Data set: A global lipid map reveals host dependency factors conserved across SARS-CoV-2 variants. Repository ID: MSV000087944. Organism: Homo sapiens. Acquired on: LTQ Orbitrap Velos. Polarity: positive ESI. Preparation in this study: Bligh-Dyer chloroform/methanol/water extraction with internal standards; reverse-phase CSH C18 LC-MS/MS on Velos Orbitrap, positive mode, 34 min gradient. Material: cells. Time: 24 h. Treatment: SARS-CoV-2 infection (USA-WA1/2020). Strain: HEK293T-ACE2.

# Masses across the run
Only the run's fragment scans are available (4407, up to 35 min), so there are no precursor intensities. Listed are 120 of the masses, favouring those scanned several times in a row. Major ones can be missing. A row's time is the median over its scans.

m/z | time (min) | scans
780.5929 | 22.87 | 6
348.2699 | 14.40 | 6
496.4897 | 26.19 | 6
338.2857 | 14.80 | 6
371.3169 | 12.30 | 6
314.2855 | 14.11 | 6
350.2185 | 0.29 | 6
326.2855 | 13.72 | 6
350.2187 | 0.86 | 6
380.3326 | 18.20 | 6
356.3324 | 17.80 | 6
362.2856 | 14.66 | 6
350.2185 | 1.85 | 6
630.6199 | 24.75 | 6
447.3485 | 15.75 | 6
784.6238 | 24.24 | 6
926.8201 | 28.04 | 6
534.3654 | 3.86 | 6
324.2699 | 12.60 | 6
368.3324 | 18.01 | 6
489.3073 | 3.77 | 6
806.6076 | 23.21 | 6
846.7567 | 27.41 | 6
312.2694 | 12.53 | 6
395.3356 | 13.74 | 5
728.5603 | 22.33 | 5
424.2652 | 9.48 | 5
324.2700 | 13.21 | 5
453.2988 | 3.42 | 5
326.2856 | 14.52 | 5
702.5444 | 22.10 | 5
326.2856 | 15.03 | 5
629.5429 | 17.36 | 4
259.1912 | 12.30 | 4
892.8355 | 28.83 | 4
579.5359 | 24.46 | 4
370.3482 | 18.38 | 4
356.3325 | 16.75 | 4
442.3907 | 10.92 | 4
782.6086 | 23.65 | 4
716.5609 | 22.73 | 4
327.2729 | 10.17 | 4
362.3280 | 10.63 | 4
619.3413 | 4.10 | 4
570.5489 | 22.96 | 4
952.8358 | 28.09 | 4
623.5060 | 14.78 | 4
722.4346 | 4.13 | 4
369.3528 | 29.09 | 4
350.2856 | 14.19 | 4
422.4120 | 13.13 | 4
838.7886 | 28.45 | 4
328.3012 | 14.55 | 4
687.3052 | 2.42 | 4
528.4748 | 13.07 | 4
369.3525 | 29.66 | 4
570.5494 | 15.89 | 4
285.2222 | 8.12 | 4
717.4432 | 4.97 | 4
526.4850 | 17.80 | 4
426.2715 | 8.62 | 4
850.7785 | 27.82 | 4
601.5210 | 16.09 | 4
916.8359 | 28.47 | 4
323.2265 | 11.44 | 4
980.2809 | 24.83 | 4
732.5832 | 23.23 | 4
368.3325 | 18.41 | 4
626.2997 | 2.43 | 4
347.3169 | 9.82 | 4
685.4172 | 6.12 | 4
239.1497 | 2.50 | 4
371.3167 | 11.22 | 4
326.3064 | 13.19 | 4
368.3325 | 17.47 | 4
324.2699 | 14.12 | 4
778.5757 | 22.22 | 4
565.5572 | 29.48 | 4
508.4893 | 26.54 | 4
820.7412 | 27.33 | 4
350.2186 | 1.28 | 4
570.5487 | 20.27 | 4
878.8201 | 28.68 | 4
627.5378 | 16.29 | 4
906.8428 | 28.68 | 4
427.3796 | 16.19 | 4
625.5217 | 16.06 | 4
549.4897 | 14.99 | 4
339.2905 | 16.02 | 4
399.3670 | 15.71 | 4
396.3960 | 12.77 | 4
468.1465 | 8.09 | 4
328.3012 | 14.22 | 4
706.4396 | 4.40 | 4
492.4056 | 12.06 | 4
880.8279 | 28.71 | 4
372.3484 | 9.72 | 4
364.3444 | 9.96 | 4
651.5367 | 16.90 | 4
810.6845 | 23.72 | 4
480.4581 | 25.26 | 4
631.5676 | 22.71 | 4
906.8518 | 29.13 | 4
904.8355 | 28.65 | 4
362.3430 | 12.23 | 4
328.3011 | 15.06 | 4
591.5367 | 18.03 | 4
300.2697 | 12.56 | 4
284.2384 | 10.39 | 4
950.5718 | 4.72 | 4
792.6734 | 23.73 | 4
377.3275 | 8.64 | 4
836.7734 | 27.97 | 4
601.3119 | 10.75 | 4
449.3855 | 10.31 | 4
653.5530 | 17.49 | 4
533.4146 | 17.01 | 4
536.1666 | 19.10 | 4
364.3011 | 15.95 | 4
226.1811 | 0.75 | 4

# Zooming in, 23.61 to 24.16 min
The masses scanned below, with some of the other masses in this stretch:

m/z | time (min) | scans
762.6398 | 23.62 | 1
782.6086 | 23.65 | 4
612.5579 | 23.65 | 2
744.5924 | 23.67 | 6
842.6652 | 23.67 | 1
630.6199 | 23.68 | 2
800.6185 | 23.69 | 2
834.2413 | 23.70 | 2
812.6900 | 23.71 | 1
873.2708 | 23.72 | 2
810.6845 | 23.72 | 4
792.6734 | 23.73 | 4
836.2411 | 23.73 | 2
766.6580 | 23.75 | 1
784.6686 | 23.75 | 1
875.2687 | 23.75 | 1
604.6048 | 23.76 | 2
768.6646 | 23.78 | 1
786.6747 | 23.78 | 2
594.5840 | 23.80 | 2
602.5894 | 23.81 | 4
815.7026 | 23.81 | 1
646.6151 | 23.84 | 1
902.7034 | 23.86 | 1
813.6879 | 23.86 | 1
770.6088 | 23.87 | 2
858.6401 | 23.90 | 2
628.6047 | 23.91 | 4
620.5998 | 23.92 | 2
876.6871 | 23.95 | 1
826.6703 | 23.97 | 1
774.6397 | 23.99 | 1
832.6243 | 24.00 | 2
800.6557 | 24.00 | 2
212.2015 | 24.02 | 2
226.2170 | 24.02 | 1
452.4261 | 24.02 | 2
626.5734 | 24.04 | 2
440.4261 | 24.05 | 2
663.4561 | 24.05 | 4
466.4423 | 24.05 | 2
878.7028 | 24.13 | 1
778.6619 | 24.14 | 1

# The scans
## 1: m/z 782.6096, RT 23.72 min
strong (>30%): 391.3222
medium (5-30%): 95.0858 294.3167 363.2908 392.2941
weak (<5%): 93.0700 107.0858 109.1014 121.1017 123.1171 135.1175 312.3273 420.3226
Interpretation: Composition C45H85NO7P+; not identified further. Estimated probability 1.00. Likely class: Glycerophospholipids.
Assigned peaks: 95.0858 C7H11+ | 109.1014 C8H13+ | 121.1017 C9H13+ | 294.3167 C20H40N+ | 363.2908 C23H39O3+ | 391.3222 C25H43O3+ | 392.2941 C20H43NO4P+

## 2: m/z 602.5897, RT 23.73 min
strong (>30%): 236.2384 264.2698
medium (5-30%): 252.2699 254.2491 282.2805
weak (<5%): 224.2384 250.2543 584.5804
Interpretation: Level 3: Cer 40:2;O2 | C40H77NO3 | [M+H-H2O]+.
Assigned peaks: 224.2384 C15H30N+ | 236.2384 C16H30N+ | 252.2699 C17H34N+ | 254.2491 C16H32NO+ | 264.2698 C18H34N+ | 282.2805 C18H36NO+

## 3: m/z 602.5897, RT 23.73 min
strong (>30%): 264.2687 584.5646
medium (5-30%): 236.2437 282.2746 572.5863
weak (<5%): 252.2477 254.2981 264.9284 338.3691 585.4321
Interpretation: Lipid: Cer 18:1;O2/22:1 (C40H77NO3, [M+H-H2O]+).
Assigned peaks: 264.2687 C18H34N+

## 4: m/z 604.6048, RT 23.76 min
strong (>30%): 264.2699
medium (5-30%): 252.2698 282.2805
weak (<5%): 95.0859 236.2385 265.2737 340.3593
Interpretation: Level 3: Cer 18:1;O2/22:0 | C40H79NO3 | [M+H-H2O]+.
Assigned peaks: 252.2698 C17H34N+ | 264.2699 C18H34N+ | 282.2805 C18H36NO+

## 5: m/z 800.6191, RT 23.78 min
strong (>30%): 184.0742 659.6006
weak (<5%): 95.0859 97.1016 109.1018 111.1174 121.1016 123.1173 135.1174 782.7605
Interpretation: Composition C45H87NO8P+; not identified further. Estimated probability 0.98. Likely class: Glycerophospholipids.
Assigned peaks: 184.0742 C5H15NO4P+ | 659.6006 C43H79O4+

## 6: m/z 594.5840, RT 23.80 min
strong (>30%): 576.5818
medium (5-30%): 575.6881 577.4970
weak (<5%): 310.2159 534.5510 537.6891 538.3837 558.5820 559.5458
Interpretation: Tentative composition C38H76NO3+.

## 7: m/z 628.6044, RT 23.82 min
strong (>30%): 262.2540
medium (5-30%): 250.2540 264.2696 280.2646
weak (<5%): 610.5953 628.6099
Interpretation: Composition C42H78NO2+; not identified further. Estimated probability 1.00.
Assigned peaks: 250.2540 C17H32N+ | 262.2540 C18H32N+ | 264.2696 C18H34N+ | 280.2646 C18H34NO+ | 628.6099 precursor

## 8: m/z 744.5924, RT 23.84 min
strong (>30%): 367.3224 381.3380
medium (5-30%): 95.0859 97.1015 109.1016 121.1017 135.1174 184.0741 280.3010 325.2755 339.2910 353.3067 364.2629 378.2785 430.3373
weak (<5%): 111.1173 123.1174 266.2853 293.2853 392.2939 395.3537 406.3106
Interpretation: Ion C42H83NO7P+, likely [M+H]+ of C42H82NO7P; structure open. Estimated probability 1.00. Likely class: Glycerophospholipids.
Assigned peaks: 95.0859 C7H11+ | 97.1015 C7H13+ | 109.1016 C8H13+ | 121.1017 C9H13+ | 123.1174 C9H15+ | 135.1174 C10H15+ | 184.0741 C5H15NO4P+ | 280.3010 C19H38N+ | 325.2755 C20H37O3+ | 339.2910 C21H39O3+ | 353.3067 C22H41O3+ | 364.2629 C18H39NO4P+ | 367.3224 C23H43O3+ | 378.2785 C19H41NO4P+ | 381.3380 C24H45O3+ | 395.3537 C25H47O3+

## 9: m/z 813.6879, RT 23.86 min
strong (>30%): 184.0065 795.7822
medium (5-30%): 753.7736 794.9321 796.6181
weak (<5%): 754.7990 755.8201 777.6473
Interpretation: Composition C47H94N2O6P+; not identified further. A better scan would help confirm this.

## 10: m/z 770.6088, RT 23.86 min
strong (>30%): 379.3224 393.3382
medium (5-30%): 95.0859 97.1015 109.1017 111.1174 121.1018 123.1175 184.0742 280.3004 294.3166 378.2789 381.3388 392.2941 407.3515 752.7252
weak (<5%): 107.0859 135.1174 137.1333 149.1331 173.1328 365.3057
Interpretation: Ion C44H85NO7P+, likely [M+H]+ of C44H84NO7P; structure open. Estimated probability 0.97.
Assigned peaks: 95.0859 C7H11+ | 97.1015 C7H13+ | 107.0859 C8H11+ | 109.1017 C8H13+ | 111.1174 C8H15+ | 121.1018 C9H13+ | 123.1175 C9H15+ | 135.1174 C10H15+ | 137.1333 C10H17+ | 149.1331 C11H17+ | 173.1328 C13H17+ | 184.0742 C5H15NO4P+ | 280.3004 C19H38N+ | 294.3166 C20H40N+ | 365.3057 C23H41O3+ | 378.2789 C19H41NO4P+ | 379.3224 C24H43O3+ | 381.3388 C24H45O3+ | 392.2941 C20H43NO4P+ | 393.3382 C25H45O3+

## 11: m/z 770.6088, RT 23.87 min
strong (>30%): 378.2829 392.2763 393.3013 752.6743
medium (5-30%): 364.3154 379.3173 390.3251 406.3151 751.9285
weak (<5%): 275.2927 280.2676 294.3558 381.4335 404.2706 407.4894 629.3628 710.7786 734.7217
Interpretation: Tentative composition C44H85NO7P+.

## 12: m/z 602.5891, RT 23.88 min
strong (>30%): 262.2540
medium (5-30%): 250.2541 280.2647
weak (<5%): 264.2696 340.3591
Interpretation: Composition C40H76NO2+; not identified further. Estimated probability 1.00. Likely class: Fatty Acyls.
Assigned peaks: 250.2541 C17H32N+ | 262.2540 C18H32N+ | 264.2696 C18H34N+ | 280.2647 C18H34NO+

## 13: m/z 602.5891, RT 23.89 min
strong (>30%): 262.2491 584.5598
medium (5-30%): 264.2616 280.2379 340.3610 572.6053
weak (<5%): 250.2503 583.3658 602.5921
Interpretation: Composition C40H76NO2+; not identified further. A better scan would help confirm this. Some main peaks are unassigned, so the spectrum may be mixed.

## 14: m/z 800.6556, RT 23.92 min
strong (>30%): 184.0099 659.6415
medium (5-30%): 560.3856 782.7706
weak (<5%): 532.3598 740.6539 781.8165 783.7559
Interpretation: Tentative composition C46H91NO7P+. Some main peaks are unassigned, so the spectrum may be mixed.

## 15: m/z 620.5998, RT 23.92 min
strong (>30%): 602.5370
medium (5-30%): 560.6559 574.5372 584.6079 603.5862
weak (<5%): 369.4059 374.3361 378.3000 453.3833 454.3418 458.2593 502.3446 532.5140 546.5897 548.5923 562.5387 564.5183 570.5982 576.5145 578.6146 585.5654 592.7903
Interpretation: Reads as inorganic or metal-containing ion. Estimated probability 0.65.

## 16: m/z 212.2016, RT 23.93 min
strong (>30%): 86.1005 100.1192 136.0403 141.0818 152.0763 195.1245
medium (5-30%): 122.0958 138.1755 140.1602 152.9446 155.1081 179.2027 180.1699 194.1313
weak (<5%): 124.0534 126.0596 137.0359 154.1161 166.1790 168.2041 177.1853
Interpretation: Tentative composition C13H26NO+. Some main peaks are unassigned, so the spectrum may be mixed.

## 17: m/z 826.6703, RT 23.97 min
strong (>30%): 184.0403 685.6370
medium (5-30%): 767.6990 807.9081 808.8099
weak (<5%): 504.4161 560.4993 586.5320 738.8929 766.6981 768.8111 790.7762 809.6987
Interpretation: Tentative composition C48H93NO7P+. A better scan would help confirm this.

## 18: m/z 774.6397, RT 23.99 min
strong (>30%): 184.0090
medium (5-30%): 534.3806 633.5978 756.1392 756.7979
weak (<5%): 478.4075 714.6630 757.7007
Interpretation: Tentative composition C44H89NO7P+. A better scan would help confirm this.

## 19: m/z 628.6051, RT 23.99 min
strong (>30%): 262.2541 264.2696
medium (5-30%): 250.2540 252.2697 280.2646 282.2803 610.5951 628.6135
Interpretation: Lipid: Cer 42:3;O2 (C42H79NO3, [M+H-H2O]+). Sum composition; the individual chains are not resolved.
Assigned peaks: 250.2540 C17H32N+ | 252.2697 C17H34N+ | 262.2541 C18H32N+ | 264.2696 C18H34N+ | 280.2646 C18H34NO+ | 282.2803 C18H36NO+ | 610.5951 C42H76NO+ (loss of H2O)

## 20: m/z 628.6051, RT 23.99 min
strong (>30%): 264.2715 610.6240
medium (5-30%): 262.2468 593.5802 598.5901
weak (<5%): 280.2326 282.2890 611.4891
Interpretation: [M+H-H2O]+ of Cer 18:1;O2/24:2, C42H79NO3 (rule-based lipid annotation).

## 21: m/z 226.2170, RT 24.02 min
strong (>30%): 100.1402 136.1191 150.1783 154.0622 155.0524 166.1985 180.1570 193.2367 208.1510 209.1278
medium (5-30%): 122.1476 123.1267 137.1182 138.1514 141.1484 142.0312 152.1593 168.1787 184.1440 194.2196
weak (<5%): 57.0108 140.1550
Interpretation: Tentative composition C14H28NO+. Another ion of the same compound would help confirm this. Some main peaks are unassigned, so the spectrum may be mixed.

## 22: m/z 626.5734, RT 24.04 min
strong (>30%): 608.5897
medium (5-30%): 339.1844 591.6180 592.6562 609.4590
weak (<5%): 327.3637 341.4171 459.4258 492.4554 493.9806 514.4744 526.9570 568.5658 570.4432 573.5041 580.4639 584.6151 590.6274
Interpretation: Tentative composition C38H76NO5+. A better scan would help confirm this. Some main peaks are unassigned, so the spectrum may be mixed.

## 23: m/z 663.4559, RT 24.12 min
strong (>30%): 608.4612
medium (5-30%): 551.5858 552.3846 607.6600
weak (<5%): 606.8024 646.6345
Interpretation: Composition C42H64O4P+; not identified further. A better scan would help confirm this. Some main peaks are unassigned, so the spectrum may be mixed.

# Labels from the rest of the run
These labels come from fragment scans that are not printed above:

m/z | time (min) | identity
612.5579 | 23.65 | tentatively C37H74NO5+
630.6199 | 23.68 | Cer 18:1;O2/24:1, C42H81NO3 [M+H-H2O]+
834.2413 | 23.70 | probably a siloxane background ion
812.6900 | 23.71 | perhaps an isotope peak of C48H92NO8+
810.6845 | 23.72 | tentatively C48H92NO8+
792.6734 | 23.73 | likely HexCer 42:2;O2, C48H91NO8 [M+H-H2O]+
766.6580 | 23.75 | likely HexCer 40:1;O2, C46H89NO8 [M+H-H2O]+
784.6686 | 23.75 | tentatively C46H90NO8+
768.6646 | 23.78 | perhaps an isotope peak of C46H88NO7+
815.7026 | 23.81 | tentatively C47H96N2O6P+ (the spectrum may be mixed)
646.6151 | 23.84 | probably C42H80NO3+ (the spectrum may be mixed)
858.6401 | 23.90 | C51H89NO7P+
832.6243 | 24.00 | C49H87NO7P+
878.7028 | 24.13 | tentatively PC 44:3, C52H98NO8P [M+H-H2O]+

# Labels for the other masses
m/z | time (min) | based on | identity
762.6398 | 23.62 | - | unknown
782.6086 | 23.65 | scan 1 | C45H85NO7P+
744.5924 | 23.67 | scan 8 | probably C42H82NO7P [M+H]+
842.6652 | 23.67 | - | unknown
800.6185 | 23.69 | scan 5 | C45H87NO8P+
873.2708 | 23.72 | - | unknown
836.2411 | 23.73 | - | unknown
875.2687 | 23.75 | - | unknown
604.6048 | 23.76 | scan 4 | Cer 18:1;O2/22:0, C40H79NO3 [M+H-H2O]+
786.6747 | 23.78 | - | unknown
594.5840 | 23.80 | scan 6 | tentatively C38H76NO3+
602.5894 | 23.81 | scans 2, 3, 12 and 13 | Cer 40:2;O2, C40H77NO3 [M+H-H2O]+
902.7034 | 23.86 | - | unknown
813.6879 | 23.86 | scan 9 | probably C47H94N2O6P+
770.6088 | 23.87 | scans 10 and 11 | probably C44H84NO7P [M+H]+
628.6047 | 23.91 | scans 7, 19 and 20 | Cer 42:3;O2, C42H79NO3 [M+H-H2O]+
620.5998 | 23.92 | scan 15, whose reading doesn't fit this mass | unknown
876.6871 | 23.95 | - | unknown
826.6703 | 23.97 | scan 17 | tentatively C48H93NO7P+
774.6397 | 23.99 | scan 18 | tentatively C44H89NO7P+
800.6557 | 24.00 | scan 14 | tentatively C46H91NO7P+ (the spectrum may be mixed)
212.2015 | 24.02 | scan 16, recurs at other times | tentatively C13H26NO+ (the spectrum may be mixed) (perhaps background, or a peak's tail)
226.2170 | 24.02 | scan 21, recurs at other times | tentatively C14H28NO+ (the spectrum may be mixed) (perhaps background, or a peak's tail)
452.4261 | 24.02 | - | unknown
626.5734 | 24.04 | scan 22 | tentatively C38H76NO5+ (the spectrum may be mixed)
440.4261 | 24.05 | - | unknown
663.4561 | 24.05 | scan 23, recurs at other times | probably C42H64O4P+ (the spectrum may be mixed) (perhaps background, or a peak's tail)
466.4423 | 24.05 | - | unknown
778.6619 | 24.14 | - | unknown